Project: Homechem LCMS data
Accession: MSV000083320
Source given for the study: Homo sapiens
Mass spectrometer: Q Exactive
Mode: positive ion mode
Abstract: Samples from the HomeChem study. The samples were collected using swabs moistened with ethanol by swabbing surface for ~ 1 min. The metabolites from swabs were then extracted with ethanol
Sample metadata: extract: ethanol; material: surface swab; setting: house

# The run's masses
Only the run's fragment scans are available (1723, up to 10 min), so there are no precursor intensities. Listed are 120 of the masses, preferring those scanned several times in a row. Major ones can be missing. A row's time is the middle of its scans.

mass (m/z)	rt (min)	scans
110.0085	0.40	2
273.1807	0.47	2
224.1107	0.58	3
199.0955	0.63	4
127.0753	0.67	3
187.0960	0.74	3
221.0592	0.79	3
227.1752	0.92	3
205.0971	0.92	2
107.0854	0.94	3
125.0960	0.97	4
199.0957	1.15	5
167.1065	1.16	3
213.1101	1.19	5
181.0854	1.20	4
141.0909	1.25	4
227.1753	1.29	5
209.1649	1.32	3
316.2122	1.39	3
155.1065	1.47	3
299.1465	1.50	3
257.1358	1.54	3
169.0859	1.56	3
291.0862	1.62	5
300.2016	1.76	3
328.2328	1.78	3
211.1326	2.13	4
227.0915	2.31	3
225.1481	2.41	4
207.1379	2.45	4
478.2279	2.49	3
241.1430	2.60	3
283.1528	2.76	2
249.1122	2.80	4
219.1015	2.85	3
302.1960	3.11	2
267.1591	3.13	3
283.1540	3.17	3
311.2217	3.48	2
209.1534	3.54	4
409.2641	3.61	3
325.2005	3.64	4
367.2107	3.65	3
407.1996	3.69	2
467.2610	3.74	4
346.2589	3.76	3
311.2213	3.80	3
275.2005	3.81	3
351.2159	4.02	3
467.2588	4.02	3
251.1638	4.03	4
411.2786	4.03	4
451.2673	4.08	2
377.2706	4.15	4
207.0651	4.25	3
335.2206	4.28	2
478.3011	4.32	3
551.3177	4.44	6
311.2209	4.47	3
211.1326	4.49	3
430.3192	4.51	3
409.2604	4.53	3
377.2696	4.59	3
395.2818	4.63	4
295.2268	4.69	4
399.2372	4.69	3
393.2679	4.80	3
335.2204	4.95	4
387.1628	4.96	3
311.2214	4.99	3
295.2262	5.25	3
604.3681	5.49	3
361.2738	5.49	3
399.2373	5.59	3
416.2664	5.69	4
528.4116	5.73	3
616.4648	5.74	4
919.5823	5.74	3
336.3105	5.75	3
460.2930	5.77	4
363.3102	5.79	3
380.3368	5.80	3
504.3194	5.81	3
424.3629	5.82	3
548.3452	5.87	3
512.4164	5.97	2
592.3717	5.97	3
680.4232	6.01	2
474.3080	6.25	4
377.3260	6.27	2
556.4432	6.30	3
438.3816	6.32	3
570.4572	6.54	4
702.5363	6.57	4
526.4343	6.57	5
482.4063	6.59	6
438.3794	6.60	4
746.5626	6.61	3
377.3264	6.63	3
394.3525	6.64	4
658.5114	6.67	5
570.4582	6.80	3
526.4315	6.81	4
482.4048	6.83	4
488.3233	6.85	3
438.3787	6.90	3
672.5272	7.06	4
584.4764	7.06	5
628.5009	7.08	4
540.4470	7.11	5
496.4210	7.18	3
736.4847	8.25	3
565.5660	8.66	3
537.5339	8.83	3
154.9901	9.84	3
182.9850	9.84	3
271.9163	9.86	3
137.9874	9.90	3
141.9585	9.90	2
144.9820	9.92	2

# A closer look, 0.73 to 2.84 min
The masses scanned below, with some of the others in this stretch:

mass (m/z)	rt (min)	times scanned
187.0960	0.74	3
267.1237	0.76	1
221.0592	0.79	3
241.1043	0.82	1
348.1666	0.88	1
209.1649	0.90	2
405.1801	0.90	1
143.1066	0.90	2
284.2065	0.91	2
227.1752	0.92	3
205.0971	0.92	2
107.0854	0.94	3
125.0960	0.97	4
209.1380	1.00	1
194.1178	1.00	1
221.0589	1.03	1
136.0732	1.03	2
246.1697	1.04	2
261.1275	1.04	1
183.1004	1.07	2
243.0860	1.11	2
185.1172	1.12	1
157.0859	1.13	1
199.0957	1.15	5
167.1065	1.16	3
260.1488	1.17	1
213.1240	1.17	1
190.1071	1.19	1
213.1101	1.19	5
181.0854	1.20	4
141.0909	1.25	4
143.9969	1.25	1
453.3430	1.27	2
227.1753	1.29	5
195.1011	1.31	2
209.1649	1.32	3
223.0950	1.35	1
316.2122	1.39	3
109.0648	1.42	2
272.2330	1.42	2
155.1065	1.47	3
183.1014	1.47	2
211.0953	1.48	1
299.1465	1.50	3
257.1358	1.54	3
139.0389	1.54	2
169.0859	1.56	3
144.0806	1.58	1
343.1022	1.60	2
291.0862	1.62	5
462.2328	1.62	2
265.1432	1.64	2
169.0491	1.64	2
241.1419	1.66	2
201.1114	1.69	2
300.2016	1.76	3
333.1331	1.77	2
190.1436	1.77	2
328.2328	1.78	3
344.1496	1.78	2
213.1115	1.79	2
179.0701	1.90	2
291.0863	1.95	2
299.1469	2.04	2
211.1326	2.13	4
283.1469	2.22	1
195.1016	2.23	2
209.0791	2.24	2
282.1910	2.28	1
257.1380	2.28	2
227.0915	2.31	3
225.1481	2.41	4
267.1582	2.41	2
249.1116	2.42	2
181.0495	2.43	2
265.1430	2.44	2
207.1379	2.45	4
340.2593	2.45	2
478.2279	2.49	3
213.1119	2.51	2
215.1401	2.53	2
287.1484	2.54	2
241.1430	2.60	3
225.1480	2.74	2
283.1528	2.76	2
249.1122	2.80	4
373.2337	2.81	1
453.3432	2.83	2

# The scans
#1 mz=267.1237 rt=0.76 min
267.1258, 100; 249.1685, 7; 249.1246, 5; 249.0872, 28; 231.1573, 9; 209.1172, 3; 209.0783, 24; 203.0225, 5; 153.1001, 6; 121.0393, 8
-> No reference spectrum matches. Formula: undetermined.

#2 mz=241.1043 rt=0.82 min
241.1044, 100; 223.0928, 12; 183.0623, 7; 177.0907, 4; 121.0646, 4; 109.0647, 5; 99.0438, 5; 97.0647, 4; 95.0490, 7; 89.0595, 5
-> Tentative composition C10H18NaO5+. This ion alone may not settle the call. (p = 0.77).
Peak formulas, by exact mass: 241.1044 C10H18NaO5+ precursor | 183.0623 C7H12NaO4+ (C3H6O lost) | 121.0646 C8H9O+ | 109.0647 C7H9O+ | 99.0438 C5H7O2+ | 97.0647 C6H9O+ | 95.0490 C6H7O+ | 89.0595 C4H9O2+

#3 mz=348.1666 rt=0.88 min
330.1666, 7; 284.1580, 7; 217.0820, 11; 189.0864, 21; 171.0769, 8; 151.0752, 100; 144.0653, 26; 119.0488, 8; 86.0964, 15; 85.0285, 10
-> Tentative composition C15H26NO8+. (p = 0.90).
Peak formulas, by exact mass: 151.0752 C9H11O2+ | 119.0488 C8H7O+ | 85.0285 C4H5O2+

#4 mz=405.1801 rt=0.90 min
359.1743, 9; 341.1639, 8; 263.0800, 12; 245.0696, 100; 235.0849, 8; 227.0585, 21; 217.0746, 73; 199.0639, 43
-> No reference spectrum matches. Candidate ion formulas, none certain: C16H29N4O6S+, score 0.43.

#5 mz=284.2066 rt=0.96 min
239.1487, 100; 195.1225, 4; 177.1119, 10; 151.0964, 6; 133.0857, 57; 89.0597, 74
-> [M+NH4]+ of C12H26O6; best candidate, uncertain: 3,6,9,12,15-Pentaoxaheptadecan-1-ol, CCOCCOCCOCCOCCOCCO. (p = 0.55). Likely class: Organooxygen compounds.
Candidates for C12H26O6 [M+NH4]+, with the chance of each: 0.55 3,6,9,12,15-Pentaoxaheptadecan-1-ol, CCOCCOCCOCCOCCOCCO | 0.45 none of these
Peak formulas, by exact mass: 239.1487 C10H23O6+ (C2H7N lost) | 195.1225 C8H19O5+ (C4H11NO lost) | 151.0964 C6H15O4+ | 133.0857 C6H13O3+ | 89.0597 C4H9O2+

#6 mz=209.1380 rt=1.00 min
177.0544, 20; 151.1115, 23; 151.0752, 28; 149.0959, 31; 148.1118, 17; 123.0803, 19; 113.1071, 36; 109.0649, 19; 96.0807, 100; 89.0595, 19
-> Ion formula C9H21O5+; adduct and structure open. A better scan would help confirm this. Some main peaks are unassigned, so the spectrum may be mixed.

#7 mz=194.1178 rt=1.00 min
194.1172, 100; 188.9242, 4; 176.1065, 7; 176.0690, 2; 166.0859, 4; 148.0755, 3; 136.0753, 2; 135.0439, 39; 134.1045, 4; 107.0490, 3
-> C11H16NO2+; most likely C11H15NO2 as [M+H]+. No structure assigned. (p = 0.83).
Candidates for C11H15NO2 [M+H]+, with the chance of each: 0.13 2-phenyl-2-(propylamino)acetic acid, CCCNC(C(=O)O)c1ccccc1 | 0.07 2-phenyl-2-(trimethylazaniumyl)acetate, C[N+](C)(C)C(C(=O)[O-])c1ccccc1 | 0.80 none of these
Peak formulas, by exact mass: 194.1172 C11H16NO2+ precursor | 176.1065 C11H14NO+ (H2O lost) | 166.0859 C9H12NO2+ (C2H4 lost) | 148.0755 C9H10NO+ (C2H6O lost) | 136.0753 C8H10NO+ (C3H6O lost) | 135.0439 C8H7O2+ (C3H9N lost) | 107.0490 C7H7O+ (C4H9NO lost)

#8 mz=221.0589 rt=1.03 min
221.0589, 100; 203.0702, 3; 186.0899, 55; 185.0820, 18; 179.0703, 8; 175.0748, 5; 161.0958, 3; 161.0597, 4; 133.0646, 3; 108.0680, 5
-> C10H10ClN4+; most likely C10H9ClN4 as [M+H]+. No structure assigned. A better scan would help confirm this. (p = 0.78).
Peak formulas, by exact mass: 221.0589 C10H10ClN4+ precursor | 186.0899 C10H10N4+• | 185.0820 C10H9N4+ (HCl lost)

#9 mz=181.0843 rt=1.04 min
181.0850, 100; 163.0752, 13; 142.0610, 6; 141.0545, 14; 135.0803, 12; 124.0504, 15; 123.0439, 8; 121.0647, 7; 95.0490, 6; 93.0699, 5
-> Ion formula C10H13O3+; adduct and structure open. (p = 0.91).
Peak formulas, by exact mass: 181.0850 C10H13O3+ precursor | 163.0752 C10H11O2+ (H2O lost) | 141.0545 C7H9O3+ (C3H4 lost) | 135.0803 C9H11O+ (CH2O2 lost) | 123.0439 C7H7O2+ (C3H6O lost) | 121.0647 C8H9O+ (C2H4O2 lost) | 95.0490 C6H7O+ (C4H6O2 lost) | 93.0699 C7H9+ (C3H4O3 lost)

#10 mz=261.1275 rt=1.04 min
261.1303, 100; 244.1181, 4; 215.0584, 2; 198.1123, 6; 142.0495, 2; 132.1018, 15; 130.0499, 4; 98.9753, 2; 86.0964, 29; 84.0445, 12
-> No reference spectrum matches. Candidate ion formulas, none certain: C11H21N2O3S+, score 0.10. Fragments with one fitting formula: 142.0495 C6H8NO3+, 132.1018 C6H14NO2+, 130.0499 C5H8NO3+, 86.0964 C5H12N+, 84.0445 C4H6NO+. Possible markers: 86.0964 (leucine or isoleucine immonium), 84.0445 (glutamate or glutamine fragment).

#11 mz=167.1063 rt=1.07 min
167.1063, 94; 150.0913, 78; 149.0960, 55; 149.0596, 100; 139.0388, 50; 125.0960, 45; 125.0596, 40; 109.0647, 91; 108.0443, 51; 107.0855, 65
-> C10H15O2+; most likely C10H14O2 as [M+H]+. No structure assigned. (p = 0.82).
Peak formulas, by exact mass: 167.1063 C10H15O2+ precursor | 149.0960 C10H13O+ (H2O lost) | 125.0960 C8H13O+ (C2H2O lost) | 125.0596 C7H9O2+ (C3H6 lost) | 109.0647 C7H9O+ (C3H6O lost) | 107.0855 C8H11+ (C2H4O2 lost)

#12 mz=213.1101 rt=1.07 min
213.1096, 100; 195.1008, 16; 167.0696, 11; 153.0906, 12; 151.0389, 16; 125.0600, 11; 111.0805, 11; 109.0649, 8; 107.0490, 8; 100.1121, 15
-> Tentative composition C9H18NaO4+. A better scan would help confirm this.

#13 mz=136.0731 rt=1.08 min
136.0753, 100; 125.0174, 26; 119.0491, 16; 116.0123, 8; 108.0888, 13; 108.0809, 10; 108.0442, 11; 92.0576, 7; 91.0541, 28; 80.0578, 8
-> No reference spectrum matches. Formula: undetermined.

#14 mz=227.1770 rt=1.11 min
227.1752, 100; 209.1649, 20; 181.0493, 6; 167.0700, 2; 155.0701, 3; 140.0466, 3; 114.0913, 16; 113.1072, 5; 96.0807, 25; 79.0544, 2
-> The ion at 114.0913 would be the monomer if this is a proton-bound dimer. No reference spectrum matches. Formula: undetermined. Fragments with one fitting formula: 114.0913 C6H12NO+, 113.1072 C6H13N2+, 96.0807 C6H10N+, 79.0544 C6H7+.

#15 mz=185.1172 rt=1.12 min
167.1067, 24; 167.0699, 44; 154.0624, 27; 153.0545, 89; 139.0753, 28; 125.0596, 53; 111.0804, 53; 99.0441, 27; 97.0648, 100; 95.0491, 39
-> C10H17O3+; most likely C10H16O3 as [M+H]+. No structure assigned. (p = 0.86).
Peak formulas, by exact mass: 167.1067 C10H15O2+ (H2O lost) | 139.0753 C8H11O2+ (C2H6O lost) | 125.0596 C7H9O2+ (C3H8O lost) | 111.0804 C7H11O+ (C3H6O2 lost) | 99.0441 C5H7O2+ (C5H10O lost) | 97.0648 C6H9O+ (C4H8O2 lost) | 95.0491 C6H7O+ (C4H10O2 lost)

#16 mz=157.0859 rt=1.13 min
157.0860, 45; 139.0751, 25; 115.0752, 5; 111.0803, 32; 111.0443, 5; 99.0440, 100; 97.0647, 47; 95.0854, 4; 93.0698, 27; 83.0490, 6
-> Ion formula C8H13O3+; adduct and structure open. A better scan would help confirm this. (p = 0.97).
Peak formulas, by exact mass: 157.0860 C8H13O3+ precursor | 139.0751 C8H11O2+ (H2O lost) | 115.0752 C6H11O2+ (C2H2O lost) | 111.0803 C7H11O+ (CH2O2 lost) | 111.0443 C6H7O2+ (C2H6O lost) | 99.0440 C5H7O2+ (C3H6O lost) | 97.0647 C6H9O+ (C2H4O2 lost) | 95.0854 C7H11+ (CH2O3 lost) | 93.0698 C7H9+ (CH2O2 + H2O lost) | 83.0490 C5H7O+ (C3H6O2 lost)

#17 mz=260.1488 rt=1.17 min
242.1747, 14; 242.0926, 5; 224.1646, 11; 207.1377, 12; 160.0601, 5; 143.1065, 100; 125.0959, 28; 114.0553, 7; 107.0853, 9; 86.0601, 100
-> Tentative composition C12H22NO5+. (p = 0.51).
Peak formulas, by exact mass: 160.0601 C6H10NO4+ | 143.1065 C8H15O2+ | 125.0959 C8H13O+ | 114.0553 C5H8NO2+ | 107.0853 C8H11+ | 86.0601 C4H8NO+

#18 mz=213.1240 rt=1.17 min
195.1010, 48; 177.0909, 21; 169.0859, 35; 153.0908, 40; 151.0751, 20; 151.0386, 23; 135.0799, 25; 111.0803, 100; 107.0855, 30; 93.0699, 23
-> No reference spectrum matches. Formula: undetermined. Fragments with one fitting formula: 111.0803 C7H11O+, 107.0855 C8H11+, 93.0699 C7H9+.

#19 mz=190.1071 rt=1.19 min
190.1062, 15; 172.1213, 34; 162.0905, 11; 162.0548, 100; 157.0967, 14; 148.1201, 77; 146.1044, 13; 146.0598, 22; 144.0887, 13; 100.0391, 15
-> Tentative composition C8H16NO4+. A better scan would help confirm this.

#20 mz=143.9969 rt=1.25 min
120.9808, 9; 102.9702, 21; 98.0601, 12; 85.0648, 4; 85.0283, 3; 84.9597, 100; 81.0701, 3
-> Likely inorganic or metal-containing ion. (p = 0.80)

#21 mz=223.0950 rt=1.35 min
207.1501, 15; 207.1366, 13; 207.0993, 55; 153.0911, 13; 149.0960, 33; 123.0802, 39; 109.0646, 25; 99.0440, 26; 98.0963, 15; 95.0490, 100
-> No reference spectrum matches. Formula: undetermined. Fragments with one fitting formula: 153.0911 C9H13O2+, 149.0960 C10H13O+, 123.0802 C8H11O+, 109.0646 C7H9O+, 99.0440 C5H7O2+, 95.0490 C6H7O+.

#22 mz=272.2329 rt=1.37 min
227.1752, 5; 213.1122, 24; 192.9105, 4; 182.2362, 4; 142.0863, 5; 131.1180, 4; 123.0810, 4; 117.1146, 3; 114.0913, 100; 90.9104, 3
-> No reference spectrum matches. Candidate ion formulas, none certain: C14H30N3O2+, score 0.25. Fragments with one fitting formula: 114.0913 C6H12NO+.

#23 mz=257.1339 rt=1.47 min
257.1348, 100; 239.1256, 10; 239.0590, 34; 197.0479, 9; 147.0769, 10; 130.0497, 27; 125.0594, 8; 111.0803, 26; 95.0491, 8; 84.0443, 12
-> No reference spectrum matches. Formula: undetermined.

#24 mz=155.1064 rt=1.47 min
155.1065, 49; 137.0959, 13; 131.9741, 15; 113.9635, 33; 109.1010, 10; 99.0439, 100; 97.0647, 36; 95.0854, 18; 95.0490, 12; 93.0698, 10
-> C9H15O2+; most likely C9H14O2 as [M+H]+. No structure assigned. (p = 0.85).
Peak formulas, by exact mass: 155.1065 C9H15O2+ precursor | 137.0959 C9H13O+ (H2O lost) | 109.1010 C8H13+ (CH2O2 lost) | 99.0439 C5H7O2+ (C4H8 lost) | 97.0647 C6H9O+ (C3H6O lost) | 95.0854 C7H11+ (C2H4O2 lost) | 95.0490 C6H7O+ (C3H8O lost) | 93.0698 C7H9+ (C2H6O2 lost)

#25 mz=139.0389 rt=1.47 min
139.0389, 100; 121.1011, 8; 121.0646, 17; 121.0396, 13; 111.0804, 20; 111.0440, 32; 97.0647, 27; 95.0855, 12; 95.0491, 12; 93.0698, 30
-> Ion formula C7H7O3+; adduct and structure open.

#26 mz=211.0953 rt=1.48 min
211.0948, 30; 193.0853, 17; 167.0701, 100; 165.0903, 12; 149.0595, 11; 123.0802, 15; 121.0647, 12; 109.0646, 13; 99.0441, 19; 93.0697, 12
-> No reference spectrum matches. Formula: undetermined. Losses from the precursor: H2O to 193.0853, CH2O2 to 165.0903. Fragments with one fitting formula: 123.0802 C8H11O+, 121.0647 C8H9O+, 109.0646 C7H9O+, 99.0441 C5H7O2+, 93.0697 C7H9+.

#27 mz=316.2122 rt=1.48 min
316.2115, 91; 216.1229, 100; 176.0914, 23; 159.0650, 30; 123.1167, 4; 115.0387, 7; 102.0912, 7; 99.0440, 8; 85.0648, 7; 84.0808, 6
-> [M+H]+ of C16H29NO5; best candidate, uncertain: COC(=O)CCC(=O)OCCN1C(C)(C)CC(O)CC1(C)C. (p = 0.66).
Candidates for C16H29NO5 [M+H]+, with the chance of each: 0.66 COC(=O)CCC(=O)OCCN1C(C)(C)CC(O)CC1(C)C | 0.06 C=C(CC(=O)OC)OOCCN1C(C)(C)CC(O)CC1(C)C | 0.03 COC(=O)CCC(=O)OCCN1C(C)(C)CCC(O)C1(C)C | 0.25 none of these
Peak formulas, by exact mass: 316.2115 C16H30NO5+ precursor | 216.1229 C10H18NO4+ | 176.0914 C7H14NO4+ | 159.0650 C7H11O4+ | 115.0387 C5H7O3+ | 102.0912 C5H12NO+ | 99.0440 C5H7O2+ | 85.0648 C5H9O+ | 84.0808 C5H10N+

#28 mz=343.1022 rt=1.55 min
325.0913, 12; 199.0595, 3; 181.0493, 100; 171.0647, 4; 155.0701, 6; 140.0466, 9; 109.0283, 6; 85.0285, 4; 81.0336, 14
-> [M+H-H2O]+ of C15H20O10; a weak lead is COc1cc(C(=O)OCC2OC(O)C(O)C(O)C2O)cc(OC)c1O or something close to it. (p = 0.59). Likely class: Tannins.
Peak formulas, by exact mass: 325.0913 C15H17O8+ (H2O lost) | 181.0493 C9H9O4+ | 155.0701 C8H11O3+ | 109.0283 C6H5O2+ | 85.0285 C4H5O2+ | 81.0336 C5H5O+

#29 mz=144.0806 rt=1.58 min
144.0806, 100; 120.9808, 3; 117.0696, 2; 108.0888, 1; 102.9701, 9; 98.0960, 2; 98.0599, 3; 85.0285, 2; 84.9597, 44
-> Tentative composition C10H10N+.

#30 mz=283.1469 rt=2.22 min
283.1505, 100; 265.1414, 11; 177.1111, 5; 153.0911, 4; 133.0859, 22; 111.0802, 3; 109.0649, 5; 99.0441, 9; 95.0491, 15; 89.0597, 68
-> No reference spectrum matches. Formula: undetermined. Fragments with one fitting formula: 153.0911 C9H13O2+, 109.0649 C7H9O+, 99.0441 C5H7O2+, 95.0491 C6H7O+, 89.0597 C4H9O2+. Possible markers: 89.0597 (polyethylene glycol unit).

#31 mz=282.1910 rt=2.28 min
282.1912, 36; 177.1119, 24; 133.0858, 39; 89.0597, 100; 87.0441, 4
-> [M+NH4]+ of C12H24O6, probably 18-Crown-6, C1COCCOCCOCCOCCOCCO1. (p = 0.79). Likely class: Organooxygen compounds.
Candidates for C12H24O6 [M+NH4]+, with the chance of each: 0.79 18-Crown-6, C1COCCOCCOCCOCCOCCO1 | 0.21 none of these
Peak formulas, by exact mass: 282.1912 C12H28NO6+ precursor | 177.1119 C8H17O4+ | 133.0858 C6H13O3+ | 89.0597 C4H9O2+ | 87.0441 C4H7O2+

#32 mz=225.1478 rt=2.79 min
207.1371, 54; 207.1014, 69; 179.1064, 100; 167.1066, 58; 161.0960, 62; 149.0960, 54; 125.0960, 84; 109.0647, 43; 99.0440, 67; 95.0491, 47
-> C13H21O3+; most likely C13H20O3 as [M+H]+. No structure assigned. (p = 0.90).
Peak formulas, by exact mass: 207.1371 C13H19O2+ (H2O lost) | 179.1064 C11H15O2+ (C2H6O lost) | 167.1066 C10H15O2+ (C3H6O lost) | 161.0960 C11H13O+ | 149.0960 C10H13O+ (C3H8O2 lost) | 125.0960 C8H13O+ | 109.0647 C7H9O+ | 99.0440 C5H7O2+ | 95.0491 C6H7O+

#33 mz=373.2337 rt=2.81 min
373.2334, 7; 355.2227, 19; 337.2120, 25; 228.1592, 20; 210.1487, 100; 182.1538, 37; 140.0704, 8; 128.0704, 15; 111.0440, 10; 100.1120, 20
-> [M+H]+ of C18H32N2O6, probably O=C(O)CCCCC(=O)NCCCCCCNC(=O)CCCCC(=O)O. (p = 0.77).
Candidates for C18H32N2O6 [M+H]+, with the chance of each: 0.77 O=C(O)CCCCC(=O)NCCCCCCNC(=O)CCCCC(=O)O | 0.23 none of these
Peak formulas, by exact mass: 373.2334 C18H33N2O6+ precursor | 355.2227 C18H31N2O5+ (H2O lost) | 337.2120 C18H29N2O4+ (2 H2O lost) | 228.1592 C12H22NO3+ | 210.1487 C12H20NO2+ | 182.1538 C11H20NO+ | 140.0704 C7H10NO2+ | 128.0704 C6H10NO2+ | 111.0440 C6H7O2+ | 100.1120 C6H14N+

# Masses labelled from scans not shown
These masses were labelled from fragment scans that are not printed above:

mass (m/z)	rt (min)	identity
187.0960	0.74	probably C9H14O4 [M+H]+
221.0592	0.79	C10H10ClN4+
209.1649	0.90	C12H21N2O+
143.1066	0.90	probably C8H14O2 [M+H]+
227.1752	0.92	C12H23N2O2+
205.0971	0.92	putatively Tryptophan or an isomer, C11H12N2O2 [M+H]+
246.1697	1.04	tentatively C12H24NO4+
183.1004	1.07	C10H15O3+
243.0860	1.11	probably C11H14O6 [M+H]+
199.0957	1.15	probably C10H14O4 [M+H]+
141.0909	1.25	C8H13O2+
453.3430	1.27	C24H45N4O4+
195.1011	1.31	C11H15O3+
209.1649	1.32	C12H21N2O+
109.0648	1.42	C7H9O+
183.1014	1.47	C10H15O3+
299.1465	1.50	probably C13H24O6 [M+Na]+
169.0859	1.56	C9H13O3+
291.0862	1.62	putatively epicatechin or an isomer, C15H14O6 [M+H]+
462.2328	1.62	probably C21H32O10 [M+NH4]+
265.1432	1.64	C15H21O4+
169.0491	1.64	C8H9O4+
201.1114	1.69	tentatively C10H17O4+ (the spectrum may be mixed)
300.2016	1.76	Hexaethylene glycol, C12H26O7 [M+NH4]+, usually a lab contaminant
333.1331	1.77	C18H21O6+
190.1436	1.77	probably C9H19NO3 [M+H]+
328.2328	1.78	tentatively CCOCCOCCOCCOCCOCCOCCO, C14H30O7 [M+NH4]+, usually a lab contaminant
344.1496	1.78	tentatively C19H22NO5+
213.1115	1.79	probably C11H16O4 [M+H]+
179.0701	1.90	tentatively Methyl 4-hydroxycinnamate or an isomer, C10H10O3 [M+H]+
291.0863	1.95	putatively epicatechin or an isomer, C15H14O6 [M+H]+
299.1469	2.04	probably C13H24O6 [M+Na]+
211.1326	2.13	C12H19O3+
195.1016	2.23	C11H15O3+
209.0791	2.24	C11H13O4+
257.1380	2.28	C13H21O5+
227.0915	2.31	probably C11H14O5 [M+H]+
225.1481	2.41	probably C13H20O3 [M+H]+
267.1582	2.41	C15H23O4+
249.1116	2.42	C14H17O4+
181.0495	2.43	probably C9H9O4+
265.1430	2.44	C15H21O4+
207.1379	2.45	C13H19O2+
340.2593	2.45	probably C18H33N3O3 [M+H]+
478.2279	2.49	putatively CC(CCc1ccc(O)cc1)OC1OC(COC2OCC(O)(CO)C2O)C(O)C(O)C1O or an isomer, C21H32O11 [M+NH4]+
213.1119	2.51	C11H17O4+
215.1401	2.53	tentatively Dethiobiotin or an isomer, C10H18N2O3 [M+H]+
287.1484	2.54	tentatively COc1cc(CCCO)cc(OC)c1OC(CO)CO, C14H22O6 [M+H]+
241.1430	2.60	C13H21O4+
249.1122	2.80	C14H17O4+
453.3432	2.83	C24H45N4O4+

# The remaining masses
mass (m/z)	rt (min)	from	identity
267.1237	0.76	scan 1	no label
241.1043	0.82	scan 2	tentatively C10H18NaO5+
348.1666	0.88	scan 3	tentatively C15H26NO8+
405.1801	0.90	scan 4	no label
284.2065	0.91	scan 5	tentatively 3,6,9,12,15-Pentaoxaheptadecan-1-ol, C12H26O6 [M+NH4]+, usually a lab contaminant
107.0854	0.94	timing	probably [M+H-2H2O]+ of the molecule that gives 143.1066 (C8H14O2)
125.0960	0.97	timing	probably [M+H-H2O]+ of the molecule that gives 143.1066 (C8H14O2)
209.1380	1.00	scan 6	probably C9H21O5+ (the spectrum may be mixed)
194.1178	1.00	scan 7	probably C11H15NO2 [M+H]+
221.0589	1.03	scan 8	probably C10H9ClN4 [M+H]+
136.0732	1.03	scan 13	no label
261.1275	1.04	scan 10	no label
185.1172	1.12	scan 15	probably C10H16O3 [M+H]+
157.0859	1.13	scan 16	probably C8H13O3+
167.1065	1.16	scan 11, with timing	probably [M+H-H2O]+ of the molecule that gives 185.1172 (C10H16O3)
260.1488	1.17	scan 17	tentatively C12H22NO5+
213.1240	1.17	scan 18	no label
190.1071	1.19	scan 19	tentatively C8H16NO4+
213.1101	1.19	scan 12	tentatively C9H18NaO4+
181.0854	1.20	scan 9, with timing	probably [M+H-H2O]+ of the molecule that gives 199.0957 (C10H14O4)
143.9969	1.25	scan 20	probably an inorganic or metal-containing ion
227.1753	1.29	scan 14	no label
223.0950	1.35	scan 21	no label
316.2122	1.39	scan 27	tentatively COC(=O)CCC(=O)OCCN1C(C)(C)CC(O)CC1(C)C, C16H29NO5 [M+H]+, usually a lab contaminant
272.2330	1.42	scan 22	no label
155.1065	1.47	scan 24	probably C9H14O2 [M+H]+
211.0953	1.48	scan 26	no label
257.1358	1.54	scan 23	no label
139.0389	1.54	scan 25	probably C7H7O3+
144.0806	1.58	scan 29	tentatively C10H10N+
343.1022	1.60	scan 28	tentatively COc1cc(C(=O)OCC2OC(O)C(O)C(O)C2O)cc(OC)c1O or an isomer, C15H20O10 [M+H-H2O]+
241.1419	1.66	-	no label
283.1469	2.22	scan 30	no label
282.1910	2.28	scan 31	likely 18-Crown-6, C12H24O6 [M+NH4]+, usually a lab contaminant
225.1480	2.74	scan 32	probably C13H20O3 [M+H]+
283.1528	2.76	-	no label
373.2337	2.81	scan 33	likely O=C(O)CCCCC(=O)NCCCCCCNC(=O)CCCCC(=O)O, C18H32N2O6 [M+H]+, usually a lab contaminant

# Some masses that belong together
- At 0.90 min, 3 masses probably come from one molecule, C8H14O2: 143.1066 [M+H]+, 125.0960 [M+H-H2O]+ and 107.0854 [M+H-2H2O]+.
- At 1.12 min, 2 masses probably come from one molecule, C10H16O3: 185.1172 [M+H]+ and 167.1065 [M+H-H2O]+.
- At 1.15 min, 2 masses probably come from one molecule, C10H14O4: 199.0957 [M+H]+ and 181.0854 [M+H-H2O]+.